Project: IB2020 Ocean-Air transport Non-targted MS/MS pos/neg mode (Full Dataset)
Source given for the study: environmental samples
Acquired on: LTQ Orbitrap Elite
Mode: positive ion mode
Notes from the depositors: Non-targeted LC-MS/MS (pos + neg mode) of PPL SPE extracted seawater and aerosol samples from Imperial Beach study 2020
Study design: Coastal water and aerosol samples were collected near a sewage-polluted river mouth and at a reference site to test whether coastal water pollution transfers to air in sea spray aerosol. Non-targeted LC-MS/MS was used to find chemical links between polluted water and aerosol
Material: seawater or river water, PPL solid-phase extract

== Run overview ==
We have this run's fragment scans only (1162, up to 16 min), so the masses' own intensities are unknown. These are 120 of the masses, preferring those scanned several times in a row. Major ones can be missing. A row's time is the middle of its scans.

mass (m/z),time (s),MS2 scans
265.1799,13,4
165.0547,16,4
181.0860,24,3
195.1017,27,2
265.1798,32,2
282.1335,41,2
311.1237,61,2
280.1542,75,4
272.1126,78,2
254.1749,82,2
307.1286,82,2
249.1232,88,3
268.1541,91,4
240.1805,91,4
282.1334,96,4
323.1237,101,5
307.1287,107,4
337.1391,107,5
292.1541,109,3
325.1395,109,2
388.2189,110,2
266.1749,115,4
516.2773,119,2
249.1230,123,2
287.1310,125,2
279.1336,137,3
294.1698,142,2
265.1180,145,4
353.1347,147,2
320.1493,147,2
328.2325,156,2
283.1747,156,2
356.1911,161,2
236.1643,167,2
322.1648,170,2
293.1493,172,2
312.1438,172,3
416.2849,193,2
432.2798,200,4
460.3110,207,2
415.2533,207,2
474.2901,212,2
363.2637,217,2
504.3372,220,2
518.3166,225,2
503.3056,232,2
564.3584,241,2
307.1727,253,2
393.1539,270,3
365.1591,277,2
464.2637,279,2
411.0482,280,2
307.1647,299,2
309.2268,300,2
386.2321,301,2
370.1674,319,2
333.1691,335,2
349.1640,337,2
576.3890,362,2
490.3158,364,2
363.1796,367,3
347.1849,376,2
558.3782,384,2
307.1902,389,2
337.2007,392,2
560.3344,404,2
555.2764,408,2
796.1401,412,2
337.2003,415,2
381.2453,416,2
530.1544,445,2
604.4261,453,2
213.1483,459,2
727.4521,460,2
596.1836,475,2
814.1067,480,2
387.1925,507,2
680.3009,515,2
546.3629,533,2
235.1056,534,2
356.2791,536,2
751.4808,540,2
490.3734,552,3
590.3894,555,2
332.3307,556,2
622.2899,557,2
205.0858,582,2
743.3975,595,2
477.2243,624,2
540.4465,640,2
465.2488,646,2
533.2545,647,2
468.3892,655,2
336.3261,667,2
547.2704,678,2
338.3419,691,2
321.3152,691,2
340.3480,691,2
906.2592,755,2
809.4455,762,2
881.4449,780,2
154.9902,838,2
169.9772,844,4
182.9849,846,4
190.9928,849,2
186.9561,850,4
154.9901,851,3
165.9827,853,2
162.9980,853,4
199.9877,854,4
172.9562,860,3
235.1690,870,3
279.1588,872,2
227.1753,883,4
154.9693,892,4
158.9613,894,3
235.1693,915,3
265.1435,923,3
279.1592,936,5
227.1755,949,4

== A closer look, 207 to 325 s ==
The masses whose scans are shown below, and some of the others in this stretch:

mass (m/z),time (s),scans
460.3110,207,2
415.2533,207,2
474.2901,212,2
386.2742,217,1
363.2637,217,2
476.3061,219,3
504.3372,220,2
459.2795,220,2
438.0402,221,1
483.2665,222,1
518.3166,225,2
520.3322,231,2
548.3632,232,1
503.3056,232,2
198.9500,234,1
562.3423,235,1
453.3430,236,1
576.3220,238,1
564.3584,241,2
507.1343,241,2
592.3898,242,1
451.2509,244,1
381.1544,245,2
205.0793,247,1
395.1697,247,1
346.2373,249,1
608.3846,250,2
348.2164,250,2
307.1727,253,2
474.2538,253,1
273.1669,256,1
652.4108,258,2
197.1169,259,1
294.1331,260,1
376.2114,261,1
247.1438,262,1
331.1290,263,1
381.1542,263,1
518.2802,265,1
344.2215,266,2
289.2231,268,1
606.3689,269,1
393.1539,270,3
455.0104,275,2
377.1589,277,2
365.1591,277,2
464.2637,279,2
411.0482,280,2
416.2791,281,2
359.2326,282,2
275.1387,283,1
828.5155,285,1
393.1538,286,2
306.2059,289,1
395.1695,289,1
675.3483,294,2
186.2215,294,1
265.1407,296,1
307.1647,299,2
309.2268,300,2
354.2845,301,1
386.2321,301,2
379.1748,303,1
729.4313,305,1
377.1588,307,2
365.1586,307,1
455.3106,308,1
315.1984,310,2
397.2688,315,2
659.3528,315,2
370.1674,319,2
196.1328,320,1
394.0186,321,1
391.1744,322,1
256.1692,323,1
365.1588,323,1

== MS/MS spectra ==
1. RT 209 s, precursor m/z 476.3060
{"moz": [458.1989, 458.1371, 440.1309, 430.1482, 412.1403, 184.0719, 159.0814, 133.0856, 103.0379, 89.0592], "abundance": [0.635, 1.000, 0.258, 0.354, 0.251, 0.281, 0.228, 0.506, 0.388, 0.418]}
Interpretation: Ion formula probably C20H46NO11+.

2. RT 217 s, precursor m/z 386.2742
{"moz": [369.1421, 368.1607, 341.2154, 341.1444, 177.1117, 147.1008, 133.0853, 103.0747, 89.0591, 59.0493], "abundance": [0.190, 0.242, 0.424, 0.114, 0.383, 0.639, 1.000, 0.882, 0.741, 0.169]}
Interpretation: C17H40NO8+; most likely C17H36O8 as [M+NH4]+. No structure assigned. (p = 0.91). Likely class: Organooxygen compounds.
Peak assignments:
- 59.0493 = C3H7O+
- 89.0591 = C4H9O2+
- 103.0747 = C5H11O2+
- 133.0853 = C6H13O3+
- 147.1008 = C7H15O3+
- 177.1117 = C8H17O4+
- 341.2154 = C15H33O8+ loss of C2H7N

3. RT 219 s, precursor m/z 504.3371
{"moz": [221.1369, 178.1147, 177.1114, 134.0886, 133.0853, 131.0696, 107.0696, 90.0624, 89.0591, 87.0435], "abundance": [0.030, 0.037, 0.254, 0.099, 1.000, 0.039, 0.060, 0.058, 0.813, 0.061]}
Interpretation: Tentatively CCOCCOCCOCCOCCOCCOCCOCCOCCOCCOCCO (C22H46O11, [M+NH4]+). (p = 0.63).
Possible structures for C22H46O11 [M+NH4]+ (probability):
- CCOCCOCCOCCOCCOCCOCCOCCOCCOCCOCCO, p=0.63
- OCCOCCOCCOCCOCCCCOCCOCCOCCOCCOCCO, p=0.03
- none of these, p=0.34
Peak assignments:
- 87.0435 = C4H7O2+
- 89.0591 = C4H9O2+
- 107.0696 = C4H11O3+
- 133.0853 = C6H13O3+
- 177.1114 = C8H17O4+

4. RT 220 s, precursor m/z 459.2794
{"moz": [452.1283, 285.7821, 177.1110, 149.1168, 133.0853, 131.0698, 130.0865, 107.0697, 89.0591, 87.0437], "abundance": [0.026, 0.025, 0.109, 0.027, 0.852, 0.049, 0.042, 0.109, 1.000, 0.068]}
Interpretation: [M+H]+ of C20H42O11, probably decaethylene glycol, OCCOCCOCCOCCOCCOCCOCCOCCOCCOCCO. (p = 0.71).
Possible structures for C20H42O11 [M+H]+ (probability):
- decaethylene glycol, OCCOCCOCCOCCOCCOCCOCCOCCOCCOCCO, p=0.71
- none of these, p=0.29
Peak assignments:
- 87.0437 = C4H7O2+
- 89.0591 = C4H9O2+
- 107.0697 = C4H11O3+
- 131.0698 = C6H11O3+
- 133.0853 = C6H13O3+
- 177.1110 = C8H17O4+

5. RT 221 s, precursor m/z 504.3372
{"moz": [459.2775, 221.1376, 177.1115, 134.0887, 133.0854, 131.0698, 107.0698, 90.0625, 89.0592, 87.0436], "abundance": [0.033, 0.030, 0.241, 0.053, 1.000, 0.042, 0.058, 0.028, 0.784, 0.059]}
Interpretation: Tentatively CCOCCOCCOCCOCCOCCOCCOCCOCCOCCOCCO (C22H46O11, [M+NH4]+). (p = 0.64). Likely class: Organooxygen compounds.
Possible structures for C22H46O11 [M+NH4]+ (probability):
- CCOCCOCCOCCOCCOCCOCCOCCOCCOCCOCCO, p=0.64
- OCCOCCOCCOCCOCCCCOCCOCCOCCOCCOCCO, p=0.03
- none of these, p=0.33
Peak assignments:
- 87.0436 = C4H7O2+
- 89.0592 = C4H9O2+
- 107.0698 = C4H11O3+
- 131.0698 = C6H11O3+
- 133.0854 = C6H13O3+
- 177.1115 = C8H17O4+

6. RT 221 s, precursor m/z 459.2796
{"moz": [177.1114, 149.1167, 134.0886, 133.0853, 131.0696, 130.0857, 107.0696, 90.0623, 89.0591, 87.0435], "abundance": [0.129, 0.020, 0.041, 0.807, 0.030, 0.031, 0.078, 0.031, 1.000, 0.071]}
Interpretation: [M+H]+ of C20H42O11, probably decaethylene glycol, OCCOCCOCCOCCOCCOCCOCCOCCOCCOCCO. (p = 0.72).
Possible structures for C20H42O11 [M+H]+ (probability):
- decaethylene glycol, OCCOCCOCCOCCOCCOCCOCCOCCOCCOCCO, p=0.72
- none of these, p=0.28
Peak assignments:
- 87.0435 = C4H7O2+
- 89.0591 = C4H9O2+
- 107.0696 = C4H11O3+
- 133.0853 = C6H13O3+
- 177.1114 = C8H17O4+

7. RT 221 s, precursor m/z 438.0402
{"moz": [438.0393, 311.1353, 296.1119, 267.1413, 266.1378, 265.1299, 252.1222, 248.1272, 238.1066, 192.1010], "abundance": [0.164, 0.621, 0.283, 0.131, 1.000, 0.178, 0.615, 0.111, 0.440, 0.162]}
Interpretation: Unknown.

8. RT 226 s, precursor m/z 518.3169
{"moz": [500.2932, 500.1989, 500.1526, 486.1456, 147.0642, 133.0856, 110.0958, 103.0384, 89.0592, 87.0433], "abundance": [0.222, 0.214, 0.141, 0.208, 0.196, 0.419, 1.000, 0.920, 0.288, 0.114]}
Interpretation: Composition C22H48NO12+; not identified further. (p = 0.92). Likely class: Carboxylic acids and derivatives. A better scan would help confirm this.
Peak assignments:
- 87.0433 = C4H7O2+
- 89.0592 = C4H9O2+
- 103.0384 = C4H7O3+
- 133.0856 = C6H13O3+
- 147.0642 = C6H11O4+

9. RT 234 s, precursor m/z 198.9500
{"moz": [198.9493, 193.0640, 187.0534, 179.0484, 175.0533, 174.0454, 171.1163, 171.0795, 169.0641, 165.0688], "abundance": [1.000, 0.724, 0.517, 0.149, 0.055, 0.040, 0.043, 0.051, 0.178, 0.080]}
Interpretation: Composition C6H4BrN2O+; not identified further. Another ion of the same compound would help confirm this.

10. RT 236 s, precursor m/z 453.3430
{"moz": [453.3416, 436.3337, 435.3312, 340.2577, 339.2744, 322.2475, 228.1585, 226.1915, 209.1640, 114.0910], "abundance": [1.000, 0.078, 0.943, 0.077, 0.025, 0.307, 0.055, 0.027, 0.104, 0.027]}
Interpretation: Tentatively O=C1CCCCCNC(=O)CCCCCNC(=O)CCCCCNC(=O)CCCCCN1 (C24H44N4O4, [M+H]+). (p = 0.65). Likely class: Lactams.
Possible structures for C24H44N4O4 [M+H]+ (probability):
- O=C1CCCCCNC(=O)CCCCCNC(=O)CCCCCNC(=O)CCCCCN1, p=0.65
- none of these, p=0.35
Peak assignments:
- 209.1640 = C12H21N2O+
- 228.1585 = C12H22NO3+
- 322.2475 = C18H32N3O2+ loss of C6H13NO2
- 340.2577 = C18H34N3O3+ loss of C6H11NO
- 435.3312 = C24H43N4O3+ loss of H2O
- 453.3416 = C24H45N4O4+ (precursor)

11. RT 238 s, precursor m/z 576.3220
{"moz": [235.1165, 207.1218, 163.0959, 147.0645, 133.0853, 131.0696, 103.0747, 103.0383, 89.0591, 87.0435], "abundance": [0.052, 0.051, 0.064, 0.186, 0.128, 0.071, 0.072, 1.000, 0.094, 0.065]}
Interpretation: [M+NH4]+ of C24H46O14; a weak lead is COC(=O)CCOCCOCCOCCOCCOCCOCCOCCOCCOCCOCC(=O)O or something close to it. (p = 0.50). Likely class: Carboxylic acids and derivatives.
Possible structures for C24H46O14 [M+NH4]+ (probability):
- COC(=O)CCOCCOCCOCCOCCOCCOCCOCCOCCOCCOCC(=O)O, p=0.27
- O=CCOCCOCCOCCOCCOCCOCCOCCOCCOCCOCCOCC(=O)O, p=0.14
- CC(=O)OCCOCCOCCOCCOCCOCCOCCOCCOCCOCCOCC(=O)O, p=0.14
- COC(=O)COCCOCCOCCOCCOCCOCCOCCOCCOCCOCC(=O)OC, p=0.04
- none of these, p=0.41
Peak assignments:
- 87.0435 = C4H7O2+
- 89.0591 = C4H9O2+
- 103.0383 = C4H7O3+
- 103.0747 = C5H11O2+
- 131.0696 = C6H11O3+
- 133.0853 = C6H13O3+
- 147.0645 = C6H11O4+
- 163.0959 = C7H15O4+
- 207.1218 = C9H19O5+
- 235.1165 = C10H19O6+

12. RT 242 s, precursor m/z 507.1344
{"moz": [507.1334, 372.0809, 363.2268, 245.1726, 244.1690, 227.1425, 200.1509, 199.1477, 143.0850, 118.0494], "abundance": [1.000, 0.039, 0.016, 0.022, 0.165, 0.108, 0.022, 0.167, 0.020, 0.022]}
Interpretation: By mass alone: 143.0850 C11H11+, 118.0494 C4H8NO3+.

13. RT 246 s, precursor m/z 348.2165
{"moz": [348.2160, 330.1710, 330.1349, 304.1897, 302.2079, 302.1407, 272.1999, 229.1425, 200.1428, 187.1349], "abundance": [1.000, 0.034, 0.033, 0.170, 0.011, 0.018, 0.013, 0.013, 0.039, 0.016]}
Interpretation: C20H30NO4+; most likely C20H29NO4 as [M+H]+. No structure assigned. (p = 0.73).
Peak assignments:
- 200.1428 = C14H18N+ loss of C6H12O4
- 229.1425 = C12H21O4+ loss of C8H9N
- 272.1999 = C18H26NO+ loss of C2H4O3
- 304.1897 = C18H26NO3+ loss of C2H4O
- 348.2160 = C20H30NO4+ (precursor)

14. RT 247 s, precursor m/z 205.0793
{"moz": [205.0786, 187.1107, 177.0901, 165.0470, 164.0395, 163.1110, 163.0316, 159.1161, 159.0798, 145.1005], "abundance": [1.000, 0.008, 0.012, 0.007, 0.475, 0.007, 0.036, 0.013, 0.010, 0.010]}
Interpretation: C11H13N2S+; most likely C11H12N2S as [M+H]+. No structure assigned. (p = 0.76).
Possible structures for C11H12N2S [M+H]+ (probability):
- 1-methyl-2-prop-2-enylsulfanylbenzimidazole, C=CCSc1nc2ccccc2n1C, p=0.21
- none of these, p=0.79
Peak assignments:
- 163.0316 = C8H7N2S+ loss of C3H6
- 164.0395 = C8H8N2S+•
- 205.0786 = C11H13N2S+ (precursor)

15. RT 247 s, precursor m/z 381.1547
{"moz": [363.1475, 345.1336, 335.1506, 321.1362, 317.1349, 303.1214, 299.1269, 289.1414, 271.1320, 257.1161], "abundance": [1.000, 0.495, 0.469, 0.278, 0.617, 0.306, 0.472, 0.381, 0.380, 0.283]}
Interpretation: Mass differences fit 2 H2O to 345.1336.

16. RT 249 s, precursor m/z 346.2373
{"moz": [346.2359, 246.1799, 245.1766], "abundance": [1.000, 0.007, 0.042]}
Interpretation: Composition C21H32NO3+; not identified further. (p = 0.91).
Peak assignments:
- 245.1766 = C16H23NO+•
- 346.2359 = C21H32NO3+ (precursor)

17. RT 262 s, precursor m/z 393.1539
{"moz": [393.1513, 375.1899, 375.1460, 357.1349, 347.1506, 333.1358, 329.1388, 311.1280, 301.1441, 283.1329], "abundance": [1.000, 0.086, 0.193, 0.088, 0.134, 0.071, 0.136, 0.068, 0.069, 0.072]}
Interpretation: Composition C20H25O8+; not identified further. A better scan would help confirm this.

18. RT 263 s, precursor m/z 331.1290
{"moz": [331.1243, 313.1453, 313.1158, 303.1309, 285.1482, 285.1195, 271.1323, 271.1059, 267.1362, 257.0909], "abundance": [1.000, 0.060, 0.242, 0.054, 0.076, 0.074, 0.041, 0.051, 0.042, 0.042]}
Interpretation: Mass differences fit C2H4O2 to 271.1059.

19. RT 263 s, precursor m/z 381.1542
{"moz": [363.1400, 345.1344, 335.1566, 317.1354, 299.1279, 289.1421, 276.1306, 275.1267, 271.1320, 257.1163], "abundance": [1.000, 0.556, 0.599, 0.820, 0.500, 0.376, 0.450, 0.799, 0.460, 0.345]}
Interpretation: No annotation.

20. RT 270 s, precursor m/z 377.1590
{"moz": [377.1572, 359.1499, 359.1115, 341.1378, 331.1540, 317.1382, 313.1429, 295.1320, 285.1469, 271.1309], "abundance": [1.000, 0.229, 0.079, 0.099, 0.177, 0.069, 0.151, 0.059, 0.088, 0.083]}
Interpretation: C20H25O7+; most likely C20H24O7 as [M+H]+. No structure assigned. (p = 0.75).
Peak assignments:
- 271.1309 = C17H19O3+ loss of C3H6O4
- 285.1469 = C18H21O3+ loss of C2H4O4
- 295.1320 = C19H19O3+
- 313.1429 = C19H21O4+ loss of CH2O2 + H2O
- 341.1378 = C20H21O5+ loss of 2 H2O
- 377.1572 = C20H25O7+ (precursor)

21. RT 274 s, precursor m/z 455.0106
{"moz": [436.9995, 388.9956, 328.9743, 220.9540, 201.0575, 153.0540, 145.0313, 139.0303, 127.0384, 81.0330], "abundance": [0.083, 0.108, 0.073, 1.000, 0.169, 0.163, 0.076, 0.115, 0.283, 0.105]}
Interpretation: Ranked ion formulas (unconfirmed): C18H17O8P2S+, score 0.54. If C18H17O8P2S+: fragments: 436.9995 C18H15O7P2S+, 388.9956 C17H11O7P2+, 153.0540 C8H9O3+, 145.0313 C6H9O2S+, 127.0384 C6H7O3+, 81.0330 C5H5O+.

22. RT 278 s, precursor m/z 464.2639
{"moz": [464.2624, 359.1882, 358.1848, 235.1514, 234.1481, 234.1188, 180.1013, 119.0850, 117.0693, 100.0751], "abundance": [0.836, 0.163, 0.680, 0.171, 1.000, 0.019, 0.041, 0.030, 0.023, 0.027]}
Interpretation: Ion formula probably C25H38NO7+. (p = 0.54).
Peak assignments:
- 180.1013 = C10H14NO2+
- 234.1481 = C14H20NO2+
- 358.1848 = C17H28NO7+ loss of C8H10
- 464.2624 = C25H38NO7+ (precursor)

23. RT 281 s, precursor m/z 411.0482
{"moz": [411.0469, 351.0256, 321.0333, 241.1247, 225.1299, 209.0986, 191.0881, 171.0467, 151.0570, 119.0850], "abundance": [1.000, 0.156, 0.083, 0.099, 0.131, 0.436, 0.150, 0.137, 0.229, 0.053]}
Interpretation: Ranked ion formulas (unconfirmed): C16H20BrN4O2S+, score 0.24; C19H20ClO4S2+, score 0.08. Mass differences fit C2H4O2 to 351.0256. By mass alone: 119.0850 C9H11+.

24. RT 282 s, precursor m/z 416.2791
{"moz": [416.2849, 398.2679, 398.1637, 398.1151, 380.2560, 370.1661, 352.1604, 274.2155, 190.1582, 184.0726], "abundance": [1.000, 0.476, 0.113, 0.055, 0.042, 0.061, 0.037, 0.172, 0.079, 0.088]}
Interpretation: Ranked ion formulas (unconfirmed): C25H38NO4+, score 0.95. Top candidate: [M+H]+ of C25H37NO4. If C25H38NO4+: assigned ions: 398.2679 C25H36NO3+, 380.2560 C25H34NO2+, 274.2155 C18H28NO+, 190.1582 C13H20N+. Mass differences fit H2O to 398.2679.

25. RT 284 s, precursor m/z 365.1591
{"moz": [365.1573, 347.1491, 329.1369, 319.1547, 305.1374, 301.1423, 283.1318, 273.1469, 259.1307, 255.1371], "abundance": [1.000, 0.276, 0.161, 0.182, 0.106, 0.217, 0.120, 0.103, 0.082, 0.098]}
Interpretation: C19H25O7+; most likely C19H24O7 as [M+H]+. No structure assigned. (p = 0.96).
Peak assignments:
- 255.1371 = C17H19O2+ loss of C2H6O5
- 273.1469 = C17H21O3+ loss of C2H4O4
- 283.1318 = C18H19O3+
- 301.1423 = C18H21O4+ loss of CH2O2 + H2O
- 305.1374 = C17H21O5+ loss of C2H4O2
- 329.1369 = C19H21O5+ loss of 2 H2O
- 365.1573 = C19H25O7+ (precursor)

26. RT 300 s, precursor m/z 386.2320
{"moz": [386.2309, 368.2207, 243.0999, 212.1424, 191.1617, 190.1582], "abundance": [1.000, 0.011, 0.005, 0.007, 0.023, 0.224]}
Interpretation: Ion formula probably C23H32NO4+. (p = 0.52).
Peak assignments:
- 190.1582 = C13H20N+ loss of C10H12O4
- 368.2207 = C23H30NO3+ loss of H2O
- 386.2309 = C23H32NO4+ (precursor)

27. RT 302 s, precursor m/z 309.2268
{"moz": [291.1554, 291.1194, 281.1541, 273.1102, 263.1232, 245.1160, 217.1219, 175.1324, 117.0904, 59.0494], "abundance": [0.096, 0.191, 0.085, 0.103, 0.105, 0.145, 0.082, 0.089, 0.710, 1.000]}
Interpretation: Tentatively PPG (5), CC(O)COC(C)COC(C)COC(C)COC(C)CO (C15H32O6, [M+H]+). (p = 0.52). Likely class: Organooxygen compounds.
Possible structures for C15H32O6 [M+H]+ (probability):
- PPG (5), CC(O)COC(C)COC(C)COC(C)COC(C)CO, p=0.52
- CC(O)COC(C)COCC(C)OCC(C)OCC(C)O, p=0.08
- CC(O)COCC(C)OC(C)COCC(C)OC(C)CO, p=0.03
- none of these, p=0.37
Peak assignments:
- 59.0494 = C3H7O+
- 117.0904 = C6H13O2+ loss of C9H20O4
- 175.1324 = C9H19O3+ loss of C6H14O3

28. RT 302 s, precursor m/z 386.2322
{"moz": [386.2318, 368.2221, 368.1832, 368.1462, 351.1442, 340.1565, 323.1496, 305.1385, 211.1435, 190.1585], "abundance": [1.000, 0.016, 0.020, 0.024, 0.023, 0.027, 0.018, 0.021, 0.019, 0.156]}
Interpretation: Ion formula probably C23H32NO4+.

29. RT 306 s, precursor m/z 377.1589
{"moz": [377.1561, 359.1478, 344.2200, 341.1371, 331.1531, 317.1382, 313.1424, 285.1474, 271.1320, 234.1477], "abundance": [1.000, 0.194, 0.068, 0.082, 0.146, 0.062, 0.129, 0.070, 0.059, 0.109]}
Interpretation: C20H25O7+; most likely C20H24O7 as [M+H]+. No structure assigned. (p = 0.74).
Peak assignments:
- 271.1320 = C17H19O3+ loss of C3H6O4
- 285.1474 = C18H21O3+ loss of C2H4O4
- 313.1424 = C19H21O4+ loss of CH2O2 + H2O
- 331.1531 = C19H23O5+ loss of CH2O2
- 341.1371 = C20H21O5+ loss of 2 H2O
- 359.1478 = C20H23O6+ loss of H2O
- 377.1561 = C20H25O7+ (precursor)

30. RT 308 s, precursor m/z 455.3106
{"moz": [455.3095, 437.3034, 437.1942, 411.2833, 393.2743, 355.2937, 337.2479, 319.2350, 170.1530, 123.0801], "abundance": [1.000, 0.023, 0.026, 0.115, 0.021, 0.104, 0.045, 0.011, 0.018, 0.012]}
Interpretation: Best formula C24H42N2O6 as [M+H]+; not identified further.
Peak assignments:
- 123.0801 = C8H11O+
- 170.1530 = C10H20NO+
- 337.2479 = C19H33N2O3+ loss of C5H10O3
- 355.2937 = C20H39N2O3+ loss of C4H4O3
- 393.2743 = C22H37N2O4+ loss of C2H6O2
- 411.2833 = C22H39N2O5+ loss of C2H4O
- 455.3095 = C24H43N2O6+ (precursor)

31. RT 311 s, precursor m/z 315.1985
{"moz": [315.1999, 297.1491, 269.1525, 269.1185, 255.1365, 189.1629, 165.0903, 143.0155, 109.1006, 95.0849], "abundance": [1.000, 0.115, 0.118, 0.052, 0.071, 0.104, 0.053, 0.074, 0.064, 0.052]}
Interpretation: By mass alone: 109.1006 C8H13+, 95.0849 C7H11+.

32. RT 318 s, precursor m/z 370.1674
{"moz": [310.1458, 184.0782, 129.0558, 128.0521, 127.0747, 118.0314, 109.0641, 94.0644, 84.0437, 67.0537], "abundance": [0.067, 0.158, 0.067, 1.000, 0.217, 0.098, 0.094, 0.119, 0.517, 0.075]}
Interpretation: C18H28NO5S+; most likely C18H27NO5S as [M+H]+. No structure assigned. (p = 0.84).
Peak assignments:
- 67.0537 = C5H7+
- 84.0437 = C4H6NO+
- 94.0644 = C6H8N+
- 109.0641 = C7H9O+
- 118.0314 = C4H8NOS+
- 127.0747 = C7H11O2+
- 128.0521 = C6H10NS+
- 184.0782 = C9H14NOS+ loss of C9H14O4
- 310.1458 = C16H24NO3S+ loss of C2H4O2

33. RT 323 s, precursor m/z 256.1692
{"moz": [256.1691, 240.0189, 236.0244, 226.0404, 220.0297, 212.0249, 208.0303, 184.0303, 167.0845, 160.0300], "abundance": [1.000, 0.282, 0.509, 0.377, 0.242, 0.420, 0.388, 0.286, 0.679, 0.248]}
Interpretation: Ion formula probably C17H22NO+.

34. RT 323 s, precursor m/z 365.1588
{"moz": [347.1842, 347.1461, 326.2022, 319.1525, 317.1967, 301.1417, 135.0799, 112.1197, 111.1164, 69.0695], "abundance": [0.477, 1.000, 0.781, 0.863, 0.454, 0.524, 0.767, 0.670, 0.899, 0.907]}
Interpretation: Mass differences fit H2O to 347.1461, CH2O2 to 319.1525, CH2O2 + H2O to 301.1417. By mass alone: 135.0799 C9H11O+, 111.1164 C8H15+, 69.0695 C5H9+.

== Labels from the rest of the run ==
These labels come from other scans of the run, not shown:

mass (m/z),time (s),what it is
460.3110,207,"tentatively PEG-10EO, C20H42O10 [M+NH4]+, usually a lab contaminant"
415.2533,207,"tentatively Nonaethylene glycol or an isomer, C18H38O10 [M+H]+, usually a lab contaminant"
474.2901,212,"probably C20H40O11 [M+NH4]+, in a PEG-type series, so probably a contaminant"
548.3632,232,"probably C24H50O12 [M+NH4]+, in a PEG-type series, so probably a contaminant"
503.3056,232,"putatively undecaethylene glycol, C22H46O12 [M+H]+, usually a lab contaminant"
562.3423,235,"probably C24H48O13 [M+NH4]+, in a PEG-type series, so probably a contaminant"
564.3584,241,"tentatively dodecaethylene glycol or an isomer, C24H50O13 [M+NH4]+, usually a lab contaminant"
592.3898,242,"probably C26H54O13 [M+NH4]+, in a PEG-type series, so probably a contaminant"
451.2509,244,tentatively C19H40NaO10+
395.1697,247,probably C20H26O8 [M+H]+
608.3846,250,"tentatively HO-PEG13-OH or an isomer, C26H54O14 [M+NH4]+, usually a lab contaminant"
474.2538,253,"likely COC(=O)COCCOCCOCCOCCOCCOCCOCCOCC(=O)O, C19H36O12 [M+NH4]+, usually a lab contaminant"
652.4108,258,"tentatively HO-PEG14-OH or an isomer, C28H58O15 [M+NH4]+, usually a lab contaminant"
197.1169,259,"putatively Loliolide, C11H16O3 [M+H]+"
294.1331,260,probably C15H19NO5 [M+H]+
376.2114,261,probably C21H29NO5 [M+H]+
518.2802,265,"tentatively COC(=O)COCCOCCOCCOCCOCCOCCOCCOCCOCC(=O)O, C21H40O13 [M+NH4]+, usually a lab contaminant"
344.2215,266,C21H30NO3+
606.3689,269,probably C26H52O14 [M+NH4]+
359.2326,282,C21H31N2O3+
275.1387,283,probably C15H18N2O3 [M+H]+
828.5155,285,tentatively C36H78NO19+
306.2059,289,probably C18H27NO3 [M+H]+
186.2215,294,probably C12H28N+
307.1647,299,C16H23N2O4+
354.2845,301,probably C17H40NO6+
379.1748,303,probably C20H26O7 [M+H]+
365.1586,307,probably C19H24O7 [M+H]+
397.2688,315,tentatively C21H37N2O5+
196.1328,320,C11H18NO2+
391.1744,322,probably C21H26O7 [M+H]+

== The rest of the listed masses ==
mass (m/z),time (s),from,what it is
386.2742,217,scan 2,probably C17H36O8 [M+NH4]+
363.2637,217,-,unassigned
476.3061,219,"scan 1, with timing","probably [M+NH4]+ of the molecule that gives 459.2795 (likely decaethylene glycol), usually a lab contaminant"
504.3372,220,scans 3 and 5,"tentatively CCOCCOCCOCCOCCOCCOCCOCCOCCOCCOCCO, C22H46O11 [M+NH4]+, usually a lab contaminant"
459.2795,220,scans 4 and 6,"likely decaethylene glycol, C20H42O11 [M+H]+, usually a lab contaminant"
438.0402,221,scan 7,unassigned
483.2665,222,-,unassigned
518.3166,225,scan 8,"probably C22H48NO12+, in a PEG-type series, so probably a contaminant"
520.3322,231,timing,"probably [M+NH4]+ of the molecule that gives 503.3056 (putatively undecaethylene glycol), usually a lab contaminant"
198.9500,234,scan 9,probably C6H4BrN2O+
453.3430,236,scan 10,"tentatively O=C1CCCCCNC(=O)CCCCCNC(=O)CCCCCNC(=O)CCCCCN1, C24H44N4O4 [M+H]+, usually a lab contaminant"
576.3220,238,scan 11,"tentatively COC(=O)CCOCCOCCOCCOCCOCCOCCOCCOCCOCCOCC(=O)O or an isomer, C24H46O14 [M+NH4]+, usually a lab contaminant"
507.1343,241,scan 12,unassigned
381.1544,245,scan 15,unassigned
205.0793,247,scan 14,probably C11H12N2S [M+H]+
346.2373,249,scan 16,C21H32NO3+
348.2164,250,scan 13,probably C20H29NO4 [M+H]+
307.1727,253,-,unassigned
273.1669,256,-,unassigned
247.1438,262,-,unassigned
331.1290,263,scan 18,unassigned
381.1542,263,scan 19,unassigned
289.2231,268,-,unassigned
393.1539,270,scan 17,probably C20H25O8+
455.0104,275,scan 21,unassigned
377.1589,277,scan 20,probably C20H24O7 [M+H]+
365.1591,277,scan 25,probably C19H24O7 [M+H]+
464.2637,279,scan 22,tentatively C25H38NO7+
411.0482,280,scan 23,unassigned
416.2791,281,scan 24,unassigned
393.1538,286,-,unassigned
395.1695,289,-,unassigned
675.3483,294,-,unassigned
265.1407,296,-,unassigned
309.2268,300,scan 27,"tentatively PPG (5), C15H32O6 [M+H]+, usually a lab contaminant"
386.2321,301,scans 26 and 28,tentatively C23H32NO4+
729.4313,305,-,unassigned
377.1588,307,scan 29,probably C20H24O7 [M+H]+
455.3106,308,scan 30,probably C24H42N2O6 [M+H]+
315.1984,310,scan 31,unassigned
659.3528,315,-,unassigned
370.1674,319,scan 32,probably C18H27NO5S [M+H]+
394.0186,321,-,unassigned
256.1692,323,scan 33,tentatively C17H22NO+
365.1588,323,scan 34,unassigned

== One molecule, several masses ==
- At 220 s, 2 masses probably come from one molecule, likely decaethylene glycol (C20H42O11), usually a lab contaminant: 459.2795 [M+H]+ and 476.3061 [M+NH4]+.
- At 232 s, 2 masses probably come from one molecule, putatively undecaethylene glycol (C22H46O12), usually a lab contaminant: 503.3056 [M+H]+ and 520.3322 [M+NH4]+.